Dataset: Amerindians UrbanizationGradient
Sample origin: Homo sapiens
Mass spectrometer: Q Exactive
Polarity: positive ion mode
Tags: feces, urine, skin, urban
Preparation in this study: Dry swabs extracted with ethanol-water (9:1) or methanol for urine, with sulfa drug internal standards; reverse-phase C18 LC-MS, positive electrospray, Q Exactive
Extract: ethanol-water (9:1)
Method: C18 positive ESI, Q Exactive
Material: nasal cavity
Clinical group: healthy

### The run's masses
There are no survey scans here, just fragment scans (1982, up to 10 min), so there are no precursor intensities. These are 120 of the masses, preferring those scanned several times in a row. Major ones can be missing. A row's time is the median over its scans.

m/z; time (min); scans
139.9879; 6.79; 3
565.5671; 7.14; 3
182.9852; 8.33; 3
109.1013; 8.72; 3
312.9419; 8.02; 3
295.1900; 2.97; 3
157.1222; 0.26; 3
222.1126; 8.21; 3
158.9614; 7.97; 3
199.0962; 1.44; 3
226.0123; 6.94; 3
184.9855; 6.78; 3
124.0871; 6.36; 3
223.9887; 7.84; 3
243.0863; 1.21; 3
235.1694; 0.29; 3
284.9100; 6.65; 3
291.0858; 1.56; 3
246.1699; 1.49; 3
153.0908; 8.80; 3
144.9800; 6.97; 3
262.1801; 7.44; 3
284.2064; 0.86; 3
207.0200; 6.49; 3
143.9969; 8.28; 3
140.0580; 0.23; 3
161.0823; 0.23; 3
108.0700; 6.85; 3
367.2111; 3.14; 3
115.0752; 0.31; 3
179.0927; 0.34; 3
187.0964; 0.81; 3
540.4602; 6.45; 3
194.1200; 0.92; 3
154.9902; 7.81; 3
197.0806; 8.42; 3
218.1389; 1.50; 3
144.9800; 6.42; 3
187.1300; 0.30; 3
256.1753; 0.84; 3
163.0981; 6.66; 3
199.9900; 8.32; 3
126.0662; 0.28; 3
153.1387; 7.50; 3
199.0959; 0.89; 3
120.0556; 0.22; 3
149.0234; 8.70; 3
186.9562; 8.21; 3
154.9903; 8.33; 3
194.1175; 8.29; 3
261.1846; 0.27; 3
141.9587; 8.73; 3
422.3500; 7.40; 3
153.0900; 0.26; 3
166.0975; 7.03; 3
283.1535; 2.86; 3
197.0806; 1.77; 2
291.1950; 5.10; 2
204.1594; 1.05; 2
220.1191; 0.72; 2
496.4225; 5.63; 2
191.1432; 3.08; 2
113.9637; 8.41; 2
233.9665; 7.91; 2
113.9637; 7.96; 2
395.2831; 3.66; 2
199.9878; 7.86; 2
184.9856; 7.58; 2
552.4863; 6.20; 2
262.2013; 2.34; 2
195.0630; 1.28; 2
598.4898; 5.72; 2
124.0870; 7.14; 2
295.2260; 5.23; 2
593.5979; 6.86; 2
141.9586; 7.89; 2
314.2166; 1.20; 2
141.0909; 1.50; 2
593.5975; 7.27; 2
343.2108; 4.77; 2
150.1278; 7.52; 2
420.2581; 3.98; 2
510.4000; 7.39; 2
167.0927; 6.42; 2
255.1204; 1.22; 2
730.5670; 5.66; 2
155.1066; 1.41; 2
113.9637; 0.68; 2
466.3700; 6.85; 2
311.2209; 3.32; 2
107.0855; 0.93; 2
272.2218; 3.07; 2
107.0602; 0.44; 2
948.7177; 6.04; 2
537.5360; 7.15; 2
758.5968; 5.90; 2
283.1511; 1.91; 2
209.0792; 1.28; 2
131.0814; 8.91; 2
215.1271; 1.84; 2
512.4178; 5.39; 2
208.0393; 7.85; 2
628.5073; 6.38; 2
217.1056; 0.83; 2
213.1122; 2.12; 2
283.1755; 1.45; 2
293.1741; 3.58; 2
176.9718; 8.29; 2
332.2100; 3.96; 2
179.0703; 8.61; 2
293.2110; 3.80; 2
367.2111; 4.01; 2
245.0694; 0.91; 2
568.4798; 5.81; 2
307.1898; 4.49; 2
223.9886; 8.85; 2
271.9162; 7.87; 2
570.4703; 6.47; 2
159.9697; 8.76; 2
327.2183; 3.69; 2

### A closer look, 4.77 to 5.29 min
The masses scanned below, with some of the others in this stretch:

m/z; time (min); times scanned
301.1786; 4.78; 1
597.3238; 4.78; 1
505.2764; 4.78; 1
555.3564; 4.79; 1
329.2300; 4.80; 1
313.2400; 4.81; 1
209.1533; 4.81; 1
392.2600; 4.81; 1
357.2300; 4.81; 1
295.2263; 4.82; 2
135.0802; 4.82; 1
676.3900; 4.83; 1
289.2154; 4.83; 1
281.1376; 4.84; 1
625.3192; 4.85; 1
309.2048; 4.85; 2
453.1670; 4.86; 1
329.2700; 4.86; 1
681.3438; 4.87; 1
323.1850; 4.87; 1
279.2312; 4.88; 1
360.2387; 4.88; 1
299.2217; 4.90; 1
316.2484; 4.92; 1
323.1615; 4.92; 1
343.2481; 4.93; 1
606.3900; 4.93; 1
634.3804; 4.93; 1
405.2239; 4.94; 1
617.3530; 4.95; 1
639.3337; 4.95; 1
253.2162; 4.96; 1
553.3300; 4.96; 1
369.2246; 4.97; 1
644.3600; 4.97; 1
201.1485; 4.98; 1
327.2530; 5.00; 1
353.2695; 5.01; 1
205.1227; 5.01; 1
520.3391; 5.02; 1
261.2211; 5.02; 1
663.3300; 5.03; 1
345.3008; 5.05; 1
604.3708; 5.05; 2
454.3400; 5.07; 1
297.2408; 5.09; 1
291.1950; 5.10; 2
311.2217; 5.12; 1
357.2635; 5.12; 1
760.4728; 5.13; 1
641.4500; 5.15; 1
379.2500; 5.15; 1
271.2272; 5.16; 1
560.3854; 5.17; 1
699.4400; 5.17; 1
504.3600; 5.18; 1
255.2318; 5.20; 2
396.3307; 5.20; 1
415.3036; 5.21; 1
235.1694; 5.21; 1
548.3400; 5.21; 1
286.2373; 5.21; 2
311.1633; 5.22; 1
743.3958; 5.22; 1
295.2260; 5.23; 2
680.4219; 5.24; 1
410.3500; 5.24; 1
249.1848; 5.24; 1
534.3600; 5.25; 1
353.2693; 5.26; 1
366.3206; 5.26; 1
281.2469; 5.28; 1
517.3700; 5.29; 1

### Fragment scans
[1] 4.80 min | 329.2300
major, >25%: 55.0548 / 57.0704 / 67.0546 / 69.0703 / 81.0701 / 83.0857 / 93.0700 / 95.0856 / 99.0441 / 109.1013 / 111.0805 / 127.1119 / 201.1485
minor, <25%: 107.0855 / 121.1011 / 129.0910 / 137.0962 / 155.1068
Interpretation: Tentative composition C18H33O5+. Estimated probability 0.81.
Peak assignments:
  201.1485: C11H21O3+
  155.1068: C9H15O2+
  137.0962: C9H13O+
  129.0910: C7H13O2+
  127.1119: C8H15O+
  111.0805: C7H11O+
  109.1013: C8H13+
  107.0855: C8H11+
  99.0441: C5H7O2+
  95.0856: C7H11+
  93.0700: C7H9+
  83.0857: C6H11+
  81.0701: C6H9+
  69.0703: C5H9+
  67.0546: C5H7+
  57.0704: C4H9+
  55.0548: C4H7+

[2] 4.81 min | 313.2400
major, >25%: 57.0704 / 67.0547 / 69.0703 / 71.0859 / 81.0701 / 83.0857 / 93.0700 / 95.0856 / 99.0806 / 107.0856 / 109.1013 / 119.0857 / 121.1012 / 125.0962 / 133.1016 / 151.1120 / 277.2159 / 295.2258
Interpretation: Low-mass fragments fit 109.1013 C8H13+, 107.0856 C8H11+, 99.0806 C6H11O+, 95.0856 C7H11+, 93.0700 C7H9+, 83.0857 C6H11+, 81.0701 C6H9+, 71.0859 C5H11+, 69.0703 C5H9+, 67.0547 C5H7+, 57.0704 C4H9+.

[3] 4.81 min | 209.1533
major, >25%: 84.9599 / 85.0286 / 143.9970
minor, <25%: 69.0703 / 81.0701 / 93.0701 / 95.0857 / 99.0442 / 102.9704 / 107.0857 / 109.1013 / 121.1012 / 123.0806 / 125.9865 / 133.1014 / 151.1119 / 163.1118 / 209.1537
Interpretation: C13H21O2+; most likely C13H20O2 as [M+H]+. No structure assigned. Estimated probability 0.87.
Peak assignments:
  209.1537: C13H21O2+ (precursor)
  163.1118: C11H15O+ (loss of C2H6O)
  151.1119: C10H15O+ (loss of C3H6O)
  133.1014: C10H13+ (loss of C3H8O2)
  109.1013: C8H13+
  107.0857: C8H11+
  99.0442: C5H7O2+
  95.0857: C7H11+
  93.0701: C7H9+
  85.0286: C4H5O2+
  81.0701: C6H9+
  69.0703: C5H9+

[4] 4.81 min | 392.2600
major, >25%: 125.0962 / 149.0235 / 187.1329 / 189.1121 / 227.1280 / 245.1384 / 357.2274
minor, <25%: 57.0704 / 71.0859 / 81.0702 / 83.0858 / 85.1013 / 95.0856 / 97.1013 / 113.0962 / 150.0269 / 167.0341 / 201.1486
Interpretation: Low-mass fragments fit 113.0962 C7H13O+, 97.1013 C7H13+, 95.0856 C7H11+, 85.1013 C6H13+, 83.0858 C6H11+, 81.0702 C6H9+, 71.0859 C5H11+, 57.0704 C4H9+.

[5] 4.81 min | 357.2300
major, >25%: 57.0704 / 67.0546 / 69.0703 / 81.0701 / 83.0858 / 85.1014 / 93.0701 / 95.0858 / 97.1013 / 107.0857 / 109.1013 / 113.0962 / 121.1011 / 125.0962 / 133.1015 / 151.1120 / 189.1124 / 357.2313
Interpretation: Low-mass fragments fit 151.1120 C10H15O+, 133.1015 C10H13+, 113.0962 C7H13O+, 109.1013 C8H13+, 107.0857 C8H11+, 97.1013 C7H13+, 95.0858 C7H11+, 93.0701 C7H9+, 85.1014 C6H13+, 83.0858 C6H11+, 81.0701 C6H9+, 69.0703 C5H9+, 67.0546 C5H7+, 57.0704 C4H9+.

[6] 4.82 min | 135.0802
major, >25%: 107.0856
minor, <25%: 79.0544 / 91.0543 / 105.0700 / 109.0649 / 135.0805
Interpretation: C9H11O+; most likely C9H10O as [M+H]+. No structure assigned. Estimated probability 0.88.
Peak assignments:
  135.0805: C9H11O+ (precursor)
  109.0649: C7H9O+ (loss of C2H2)
  107.0856: C8H11+ (loss of CO)
  105.0700: C8H9+ (loss of CH2O)
  91.0543: C7H7+ (loss of C2H4O)
  79.0544: C6H7+ (loss of C3H4O)
Chance of each structure for C9H10O [M+H]+:
  0.15 3,4-Dimethylbenzaldehyde, Cc1ccc(C=O)cc1C
  0.07 2,4-Dimethylbenzaldehyde, Cc1ccc(C=O)c(C)c1
  0.04 3,5-Dimethylbenzaldehyde, Cc1cc(C)cc(C=O)c1
  0.74 none of these

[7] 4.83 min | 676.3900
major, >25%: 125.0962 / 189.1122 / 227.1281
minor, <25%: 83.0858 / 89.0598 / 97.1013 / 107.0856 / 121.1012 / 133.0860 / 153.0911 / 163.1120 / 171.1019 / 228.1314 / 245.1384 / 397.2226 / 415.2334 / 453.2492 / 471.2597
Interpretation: C33H58NO13+; most likely C33H54O13 as [M+NH4]+. No structure assigned. A better scan would help confirm this. Estimated probability 0.74.
Peak assignments:
  471.2597: C24H39O9+
  453.2492: C24H37O8+
  415.2334: C21H35O8+
  397.2226: C21H33O7+
  245.1384: C12H21O5+
  227.1281: C12H19O4+
  189.1122: C9H17O4+
  171.1019: C9H15O3+
  163.1120: C11H15O+
  153.0911: C9H13O2+
  133.0860: C6H13O3+
  107.0856: C8H11+
  97.1013: C7H13+
  89.0598: C4H9O2+
  83.0858: C6H11+

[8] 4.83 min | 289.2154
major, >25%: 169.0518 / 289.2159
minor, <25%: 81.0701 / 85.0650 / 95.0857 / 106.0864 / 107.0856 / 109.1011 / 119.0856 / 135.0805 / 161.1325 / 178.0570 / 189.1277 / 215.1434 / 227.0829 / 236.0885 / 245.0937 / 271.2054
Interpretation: Tentative composition C19H29O2+. Estimated probability 0.80.
Peak assignments:
  289.2159: C19H29O2+ (precursor)
  271.2054: C19H27O+ (loss of H2O)
  215.1434: C15H19O+ (loss of C4H10O)
  189.1277: C13H17O+
  161.1325: C12H17+
  135.0805: C9H11O+
  119.0856: C9H11+
  109.1011: C8H13+
  107.0856: C8H11+
  95.0857: C7H11+
  85.0650: C5H9O+
  81.0701: C6H9+

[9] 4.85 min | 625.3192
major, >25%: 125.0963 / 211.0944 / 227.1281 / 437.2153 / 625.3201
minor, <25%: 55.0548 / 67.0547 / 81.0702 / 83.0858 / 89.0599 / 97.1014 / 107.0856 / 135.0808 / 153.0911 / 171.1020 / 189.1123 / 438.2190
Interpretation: Tentative composition C30H50NaO12+.
Peak assignments:
  625.3201: C30H50NaO12+ (precursor)
  227.1281: C12H19O4+
  211.0944: C9H16NaO4+
  189.1123: C9H17O4+
  171.1020: C9H15O3+
  153.0911: C9H13O2+
  135.0808: C9H11O+
  107.0856: C8H11+
  97.1014: C7H13+
  89.0599: C4H9O2+
  83.0858: C6H11+
  81.0702: C6H9+
  67.0547: C5H7+
  55.0548: C4H7+

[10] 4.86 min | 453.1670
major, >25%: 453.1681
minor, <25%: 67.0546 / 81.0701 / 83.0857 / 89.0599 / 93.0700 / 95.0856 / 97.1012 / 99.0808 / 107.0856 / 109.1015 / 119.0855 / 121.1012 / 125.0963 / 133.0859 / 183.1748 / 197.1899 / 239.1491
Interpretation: Formula candidates: C22H30O8P+ 0.63; C24H25N2O7+ 0.16. The first would be C22H29O8P as [M+H]+. Assuming C22H30O8P+: fragments: 197.1899 C13H25O+, 183.1748 C12H23O+, 133.0859 C6H13O3+, 119.0855 C9H11+, 109.1015 C8H13+, 107.0856 C8H11+, 99.0808 C6H11O+, 97.1012 C7H13+, 95.0856 C7H11+, 93.0700 C7H9+, 89.0599 C4H9O2+, 83.0857 C6H11+, 81.0701 C6H9+, 67.0546 C5H7+.

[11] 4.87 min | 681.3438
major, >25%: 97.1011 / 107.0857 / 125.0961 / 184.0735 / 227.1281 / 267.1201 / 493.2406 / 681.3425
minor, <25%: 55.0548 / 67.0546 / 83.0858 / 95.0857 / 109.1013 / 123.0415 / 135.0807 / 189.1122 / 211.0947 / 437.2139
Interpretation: Comes out with scan 7, and the two masses fit one molecule, C33H54O13, as [M+NH4]+ there and [M+Na]+ here. Going by this scan only: Formula candidates: C33H54NaO13+ 0.12. Low-mass fragments fit 135.0807 C9H11O+, 109.1013 C8H13+, 107.0857 C8H11+, 97.1011 C7H13+, 95.0857 C7H11+, 83.0858 C6H11+, 67.0546 C5H7+, 55.0548 C4H7+.

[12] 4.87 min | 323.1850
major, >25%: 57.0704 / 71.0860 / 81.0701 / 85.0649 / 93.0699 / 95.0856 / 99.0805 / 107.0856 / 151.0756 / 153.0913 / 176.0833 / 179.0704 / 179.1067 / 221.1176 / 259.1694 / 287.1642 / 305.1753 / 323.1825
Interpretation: Composition C18H27O5+; not identified further. Another ion of the same compound would help confirm this. Estimated probability 0.96.
Peak assignments:
  323.1825: C18H27O5+ (precursor)
  305.1753: C18H25O4+ (loss of H2O)
  287.1642: C18H23O3+ (loss of 2 H2O)
  259.1694: C17H23O2+ (loss of CH2O2 + H2O)
  221.1176: C13H17O3+
  179.1067: C11H15O2+
  179.0704: C10H11O3+
  176.0833: C11H12O2+•
  153.0913: C9H13O2+
  151.0756: C9H11O2+
  107.0856: C8H11+
  99.0805: C6H11O+
  95.0856: C7H11+
  93.0699: C7H9+
  85.0649: C5H9O+
  81.0701: C6H9+
  71.0860: C5H11+
  57.0704: C4H9+

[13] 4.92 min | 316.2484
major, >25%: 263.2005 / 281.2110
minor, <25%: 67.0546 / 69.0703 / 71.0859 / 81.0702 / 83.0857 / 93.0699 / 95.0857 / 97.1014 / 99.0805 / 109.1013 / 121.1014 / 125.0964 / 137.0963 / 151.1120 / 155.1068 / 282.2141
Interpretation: Composition C17H34NO4+; not identified further. Estimated probability 1.00.
Peak assignments:
  281.2110: C17H29O3+ (loss of H2O + NH3)
  263.2005: C17H27O2+ (loss of 2 H2O + NH3)
  155.1068: C9H15O2+
  151.1120: C10H15O+
  137.0963: C9H13O+
  109.1013: C8H13+
  99.0805: C6H11O+
  97.1014: C7H13+
  95.0857: C7H11+
  93.0699: C7H9+
  83.0857: C6H11+
  81.0702: C6H9+
  71.0859: C5H11+
  69.0703: C5H9+
  67.0546: C5H7+

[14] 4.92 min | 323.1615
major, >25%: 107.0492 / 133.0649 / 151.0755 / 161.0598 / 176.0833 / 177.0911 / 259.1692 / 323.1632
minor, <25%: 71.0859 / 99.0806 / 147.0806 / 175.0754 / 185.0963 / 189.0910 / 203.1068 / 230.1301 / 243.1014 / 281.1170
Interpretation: Formula candidates: C19H24NaO3+ 0.15. Low-mass fragments fit 107.0492 C7H7O+, 99.0806 C6H11O+, 71.0859 C5H11+.

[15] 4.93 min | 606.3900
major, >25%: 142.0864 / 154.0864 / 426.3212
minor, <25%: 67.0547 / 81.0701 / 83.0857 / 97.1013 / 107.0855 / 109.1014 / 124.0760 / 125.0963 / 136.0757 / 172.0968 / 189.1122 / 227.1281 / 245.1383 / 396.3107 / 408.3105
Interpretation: Formula candidates: C36H52N3O5+ 0.26. Low-mass fragments fit 154.0864 C8H12NO2+, 142.0864 C7H12NO2+, 124.0760 C7H10NO+, 109.1014 C8H13+, 107.0855 C8H11+, 97.1013 C7H13+, 83.0857 C6H11+, 81.0701 C6H9+, 67.0547 C5H7+.

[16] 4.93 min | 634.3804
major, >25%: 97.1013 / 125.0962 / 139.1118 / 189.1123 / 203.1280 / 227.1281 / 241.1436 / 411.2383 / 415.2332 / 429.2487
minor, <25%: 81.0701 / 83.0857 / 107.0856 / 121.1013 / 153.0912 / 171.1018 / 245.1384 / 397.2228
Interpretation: Tentative composition C31H56NO12+.
Peak assignments:
  429.2487: C22H37O8+
  415.2332: C21H35O8+
  411.2383: C22H35O7+
  397.2228: C21H33O7+
  245.1384: C12H21O5+
  241.1436: C13H21O4+
  227.1281: C12H19O4+
  203.1280: C10H19O4+
  189.1123: C9H17O4+
  171.1018: C9H15O3+
  153.0912: C9H13O2+
  139.1118: C9H15O+
  107.0856: C8H11+
  97.1013: C7H13+
  83.0857: C6H11+
  81.0701: C6H9+

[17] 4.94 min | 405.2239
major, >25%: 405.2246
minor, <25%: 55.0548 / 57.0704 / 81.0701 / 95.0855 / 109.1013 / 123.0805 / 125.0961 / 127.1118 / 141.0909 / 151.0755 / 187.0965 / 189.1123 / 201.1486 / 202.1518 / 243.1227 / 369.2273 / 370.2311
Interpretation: Formula candidates: C21H34NaO6+ 0.10. Low-mass fragments fit 127.1118 C8H15O+, 109.1013 C8H13+, 95.0855 C7H11+, 81.0701 C6H9+, 57.0704 C4H9+, 55.0548 C4H7+.

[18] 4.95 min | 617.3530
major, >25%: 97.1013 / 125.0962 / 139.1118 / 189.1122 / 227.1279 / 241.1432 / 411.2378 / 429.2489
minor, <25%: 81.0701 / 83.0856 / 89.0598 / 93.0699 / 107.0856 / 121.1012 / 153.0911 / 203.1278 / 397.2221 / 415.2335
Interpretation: Tentative composition C31H53O12+.
Peak assignments:
  429.2489: C22H37O8+
  415.2335: C21H35O8+
  411.2378: C22H35O7+
  397.2221: C21H33O7+
  241.1432: C13H21O4+
  227.1279: C12H19O4+
  203.1278: C10H19O4+
  189.1122: C9H17O4+
  153.0911: C9H13O2+
  139.1118: C9H15O+
  107.0856: C8H11+
  97.1013: C7H13+
  93.0699: C7H9+
  89.0598: C4H9O2+
  83.0856: C6H11+
  81.0701: C6H9+

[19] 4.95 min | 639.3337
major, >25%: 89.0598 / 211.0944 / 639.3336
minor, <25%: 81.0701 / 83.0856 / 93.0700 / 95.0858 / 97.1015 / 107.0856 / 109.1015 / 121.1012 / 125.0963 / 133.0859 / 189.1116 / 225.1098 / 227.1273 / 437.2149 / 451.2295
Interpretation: Tentative composition C31H52NaO12+.
Peak assignments:
  639.3336: C31H52NaO12+ (precursor)
  451.2295: C22H36NaO8+
  437.2149: C21H34NaO8+
  227.1273: C12H19O4+
  225.1098: C10H18NaO4+
  211.0944: C9H16NaO4+
  189.1116: C9H17O4+
  133.0859: C6H13O3+
  109.1015: C8H13+
  107.0856: C8H11+
  97.1015: C7H13+
  95.0858: C7H11+
  93.0700: C7H9+
  89.0598: C4H9O2+
  83.0856: C6H11+
  81.0701: C6H9+

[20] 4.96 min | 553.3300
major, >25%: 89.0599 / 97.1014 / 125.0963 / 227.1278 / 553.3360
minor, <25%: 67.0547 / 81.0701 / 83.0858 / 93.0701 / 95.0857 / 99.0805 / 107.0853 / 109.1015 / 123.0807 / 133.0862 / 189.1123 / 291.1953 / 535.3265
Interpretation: Formula candidates: C29H49N2O6S+ 0.11. Low-mass fragments fit 133.0862 C6H13O3+, 109.1015 C8H13+, 107.0853 C8H11+, 99.0805 C6H11O+, 97.1014 C7H13+, 95.0857 C7H11+, 93.0701 C7H9+, 89.0599 C4H9O2+, 83.0858 C6H11+, 81.0701 C6H9+, 67.0547 C5H7+. Often a marker: 133.0862 (polyethylene glycol unit), 89.0599 (polyethylene glycol unit); isomers are possible.

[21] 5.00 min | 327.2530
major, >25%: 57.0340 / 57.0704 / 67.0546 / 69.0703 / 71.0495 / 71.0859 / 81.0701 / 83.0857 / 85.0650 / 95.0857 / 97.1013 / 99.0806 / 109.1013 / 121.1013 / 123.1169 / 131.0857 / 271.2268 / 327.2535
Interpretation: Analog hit: MG 16:1 | [M+H-H2O]+ | delta +15.9949 | +O. Ion formula C19H35O4+. Most simply an extra oxygen (hydroxylated or oxidized form), position undetermined. The scaffold is a hypothesis.
Peak assignments:
  327.2535: C19H35O4+ (precursor)
  123.1169: C9H15+
  109.1013: C8H13+
  99.0806: C6H11O+
  97.1013: C7H13+
  95.0857: C7H11+
  85.0650: C5H9O+
  83.0857: C6H11+
  81.0701: C6H9+
  71.0859: C5H11+
  71.0495: C4H7O+
  69.0703: C5H9+
  67.0546: C5H7+
  57.0704: C4H9+
  57.0340: C3H5O+

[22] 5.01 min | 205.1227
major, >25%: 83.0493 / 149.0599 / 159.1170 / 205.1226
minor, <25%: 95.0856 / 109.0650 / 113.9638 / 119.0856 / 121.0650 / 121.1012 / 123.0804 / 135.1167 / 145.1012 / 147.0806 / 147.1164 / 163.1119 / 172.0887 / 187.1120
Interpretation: Composition C13H17O2+; not identified further. Estimated probability 0.99.
Peak assignments:
  205.1226: C13H17O2+ (precursor)
  187.1120: C13H15O+ (loss of H2O)
  172.0887: C12H12O+•
  163.1119: C11H15O+ (loss of C2H2O)
  159.1170: C12H15+ (loss of CH2O2)
  149.0599: C9H9O2+ (loss of C4H8)
  147.1164: C11H15+ (loss of C2H2O2)
  147.0806: C10H11O+ (loss of C3H6O)
  145.1012: C11H13+ (loss of C2H4O2)
  135.1167: C10H15+ (loss of C3H2O2)
  121.0650: C8H9O+ (loss of C5H8O)
  119.0856: C9H11+ (loss of C4H6O2)
  109.0650: C7H9O+ (loss of C6H8O)
  95.0856: C7H11+
  83.0493: C5H7O+

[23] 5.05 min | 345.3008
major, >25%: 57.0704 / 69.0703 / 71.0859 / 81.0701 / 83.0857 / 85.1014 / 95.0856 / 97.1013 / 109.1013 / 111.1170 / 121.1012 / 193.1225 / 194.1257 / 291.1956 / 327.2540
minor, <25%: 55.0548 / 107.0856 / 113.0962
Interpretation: C20H41O4+; most likely C20H40O4 as [M+H]+. No structure assigned. Estimated probability 0.99.
Peak assignments:
  113.0962: C7H13O+
  111.1170: C8H15+
  109.1013: C8H13+
  107.0856: C8H11+
  97.1013: C7H13+
  95.0856: C7H11+
  85.1014: C6H13+
  83.0857: C6H11+
  81.0701: C6H9+
  71.0859: C5H11+
  69.0703: C5H9+
  57.0704: C4H9+
  55.0548: C4H7+

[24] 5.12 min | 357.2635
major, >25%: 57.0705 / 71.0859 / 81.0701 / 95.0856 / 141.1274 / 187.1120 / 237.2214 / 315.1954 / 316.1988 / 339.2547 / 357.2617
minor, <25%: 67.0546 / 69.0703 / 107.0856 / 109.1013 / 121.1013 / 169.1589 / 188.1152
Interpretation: Low-mass fragments fit 169.1589 C11H21O+, 141.1274 C9H17O+, 109.1013 C8H13+, 107.0856 C8H11+, 95.0856 C7H11+, 81.0701 C6H9+, 71.0859 C5H11+, 69.0703 C5H9+, 67.0546 C5H7+, 57.0705 C4H9+.

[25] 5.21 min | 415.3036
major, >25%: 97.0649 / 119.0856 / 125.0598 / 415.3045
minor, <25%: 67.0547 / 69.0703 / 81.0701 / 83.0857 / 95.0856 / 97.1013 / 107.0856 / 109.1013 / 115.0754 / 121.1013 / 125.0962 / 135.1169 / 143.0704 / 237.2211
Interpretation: Tentative composition C23H43O6+. Another ion of the same compound would help confirm this. Estimated probability 0.67.
Peak assignments:
  415.3045: C23H43O6+ (precursor)
  237.2211: C16H29O+
  143.0704: C7H11O3+
  135.1169: C10H15+
  125.0598: C7H9O2+
  119.0856: C9H11+
  115.0754: C6H11O2+
  109.1013: C8H13+
  107.0856: C8H11+
  97.1013: C7H13+
  97.0649: C6H9O+
  95.0856: C7H11+
  83.0857: C6H11+
  81.0701: C6H9+
  69.0703: C5H9+
  67.0547: C5H7+

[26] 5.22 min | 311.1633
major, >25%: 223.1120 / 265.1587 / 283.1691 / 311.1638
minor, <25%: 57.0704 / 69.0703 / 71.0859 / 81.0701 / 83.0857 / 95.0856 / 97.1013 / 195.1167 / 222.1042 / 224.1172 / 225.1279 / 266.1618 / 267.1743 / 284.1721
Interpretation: Composition C20H23O3+; not identified further. Estimated probability 0.97.
Peak assignments:
  311.1638: C20H23O3+ (precursor)
  283.1691: C19H23O2+ (loss of CO)
  267.1743: C19H23O+ (loss of CO2)
  265.1587: C19H21O+ (loss of CH2O2)
  225.1279: C16H17O+ (loss of C4H6O2)
  223.1120: C16H15O+ (loss of C4H8O2)
  222.1042: C16H14O+•
  195.1167: C15H15+
  97.1013: C7H13+
  95.0856: C7H11+
  83.0857: C6H11+
  81.0701: C6H9+
  71.0859: C5H11+
  69.0703: C5H9+
  57.0704: C4H9+

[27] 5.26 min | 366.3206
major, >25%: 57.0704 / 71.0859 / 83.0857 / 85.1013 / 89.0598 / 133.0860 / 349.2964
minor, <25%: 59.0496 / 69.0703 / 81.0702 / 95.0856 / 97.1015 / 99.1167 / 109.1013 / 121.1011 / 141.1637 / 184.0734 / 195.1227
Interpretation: C19H44NO5+; most likely C19H40O5 as [M+NH4]+. No structure assigned. Estimated probability 0.76.
Peak assignments:
  349.2964: C19H41O5+ (loss of NH3)
  195.1227: C8H19O5+
  141.1637: C10H21+
  109.1013: C8H13+
  99.1167: C7H15+
  97.1015: C7H13+
  95.0856: C7H11+
  85.1013: C6H13+
  83.0857: C6H11+
  81.0702: C6H9+
  71.0859: C5H11+
  69.0703: C5H9+
  59.0496: C3H7O+
  57.0704: C4H9+

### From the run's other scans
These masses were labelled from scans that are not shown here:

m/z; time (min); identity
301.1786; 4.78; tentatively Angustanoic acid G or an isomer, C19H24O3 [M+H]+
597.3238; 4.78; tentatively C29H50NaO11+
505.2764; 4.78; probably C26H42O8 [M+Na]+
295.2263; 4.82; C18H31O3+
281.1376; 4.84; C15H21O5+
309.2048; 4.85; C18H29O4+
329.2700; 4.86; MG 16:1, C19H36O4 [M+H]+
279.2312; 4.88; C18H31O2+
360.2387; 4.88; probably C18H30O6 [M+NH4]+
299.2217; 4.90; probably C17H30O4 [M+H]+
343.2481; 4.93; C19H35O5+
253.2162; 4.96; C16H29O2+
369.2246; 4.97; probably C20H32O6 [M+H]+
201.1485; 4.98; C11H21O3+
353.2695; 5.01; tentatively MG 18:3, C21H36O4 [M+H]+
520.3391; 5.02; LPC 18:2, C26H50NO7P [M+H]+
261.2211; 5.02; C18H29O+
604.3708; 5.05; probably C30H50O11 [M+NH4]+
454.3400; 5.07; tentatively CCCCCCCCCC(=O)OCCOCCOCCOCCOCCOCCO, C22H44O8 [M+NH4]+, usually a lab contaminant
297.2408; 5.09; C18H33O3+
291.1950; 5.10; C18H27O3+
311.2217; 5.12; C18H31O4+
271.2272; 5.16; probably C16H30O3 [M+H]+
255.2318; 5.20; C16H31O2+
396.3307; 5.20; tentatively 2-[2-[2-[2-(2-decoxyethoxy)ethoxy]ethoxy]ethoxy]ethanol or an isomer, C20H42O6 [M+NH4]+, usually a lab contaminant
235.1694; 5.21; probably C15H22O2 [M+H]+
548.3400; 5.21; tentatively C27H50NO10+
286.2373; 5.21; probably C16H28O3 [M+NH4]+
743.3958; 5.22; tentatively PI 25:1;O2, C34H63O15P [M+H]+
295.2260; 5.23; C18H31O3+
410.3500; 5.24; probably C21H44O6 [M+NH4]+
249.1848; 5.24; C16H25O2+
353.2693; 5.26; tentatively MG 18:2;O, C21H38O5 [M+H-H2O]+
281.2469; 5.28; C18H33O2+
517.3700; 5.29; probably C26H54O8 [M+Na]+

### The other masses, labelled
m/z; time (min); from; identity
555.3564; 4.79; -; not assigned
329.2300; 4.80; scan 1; tentatively C18H33O5+
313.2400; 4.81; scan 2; not assigned
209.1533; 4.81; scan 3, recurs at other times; probably C13H20O2 [M+H]+ (perhaps background, or a peak's tail)
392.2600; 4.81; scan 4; not assigned
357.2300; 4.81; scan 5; not assigned
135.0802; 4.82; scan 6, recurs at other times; probably C9H10O [M+H]+ (perhaps background, or a peak's tail)
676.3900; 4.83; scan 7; probably C33H54O13 [M+NH4]+
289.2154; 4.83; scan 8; tentatively C19H29O2+
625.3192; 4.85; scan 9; tentatively C30H50NaO12+
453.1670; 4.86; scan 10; not assigned
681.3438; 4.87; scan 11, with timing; probably [M+Na]+ of the molecule that gives 676.3900 (C33H54O13)
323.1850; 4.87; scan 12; probably C18H27O5+
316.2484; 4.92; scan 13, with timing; probably [M+NH4]+ of the molecule that gives 299.2217 (C17H30O4)
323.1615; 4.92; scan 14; not assigned
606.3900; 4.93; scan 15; not assigned
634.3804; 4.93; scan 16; tentatively C31H56NO12+
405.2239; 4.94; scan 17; not assigned
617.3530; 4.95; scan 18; tentatively C31H53O12+
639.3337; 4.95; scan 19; tentatively C31H52NaO12+
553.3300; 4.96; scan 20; not assigned
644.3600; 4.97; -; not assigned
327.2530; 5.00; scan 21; C19H35O4+
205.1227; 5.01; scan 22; C13H17O2+
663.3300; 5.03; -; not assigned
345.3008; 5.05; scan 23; probably C20H40O4 [M+H]+
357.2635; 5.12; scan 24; not assigned
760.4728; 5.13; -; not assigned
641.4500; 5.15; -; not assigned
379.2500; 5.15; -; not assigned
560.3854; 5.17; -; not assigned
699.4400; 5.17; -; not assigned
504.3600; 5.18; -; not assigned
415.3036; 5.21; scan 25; tentatively C23H43O6+
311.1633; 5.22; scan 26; C20H23O3+
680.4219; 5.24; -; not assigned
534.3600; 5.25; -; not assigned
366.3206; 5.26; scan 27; probably C19H40O5 [M+NH4]+

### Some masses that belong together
- At 4.83 min, 2 masses probably come from one molecule, C33H54O13: 676.3900 [M+NH4]+ and 681.3438 [M+Na]+.
- At 4.90 min, 2 masses probably come from one molecule, C17H30O4: 299.2217 [M+H]+ and 316.2484 [M+NH4]+.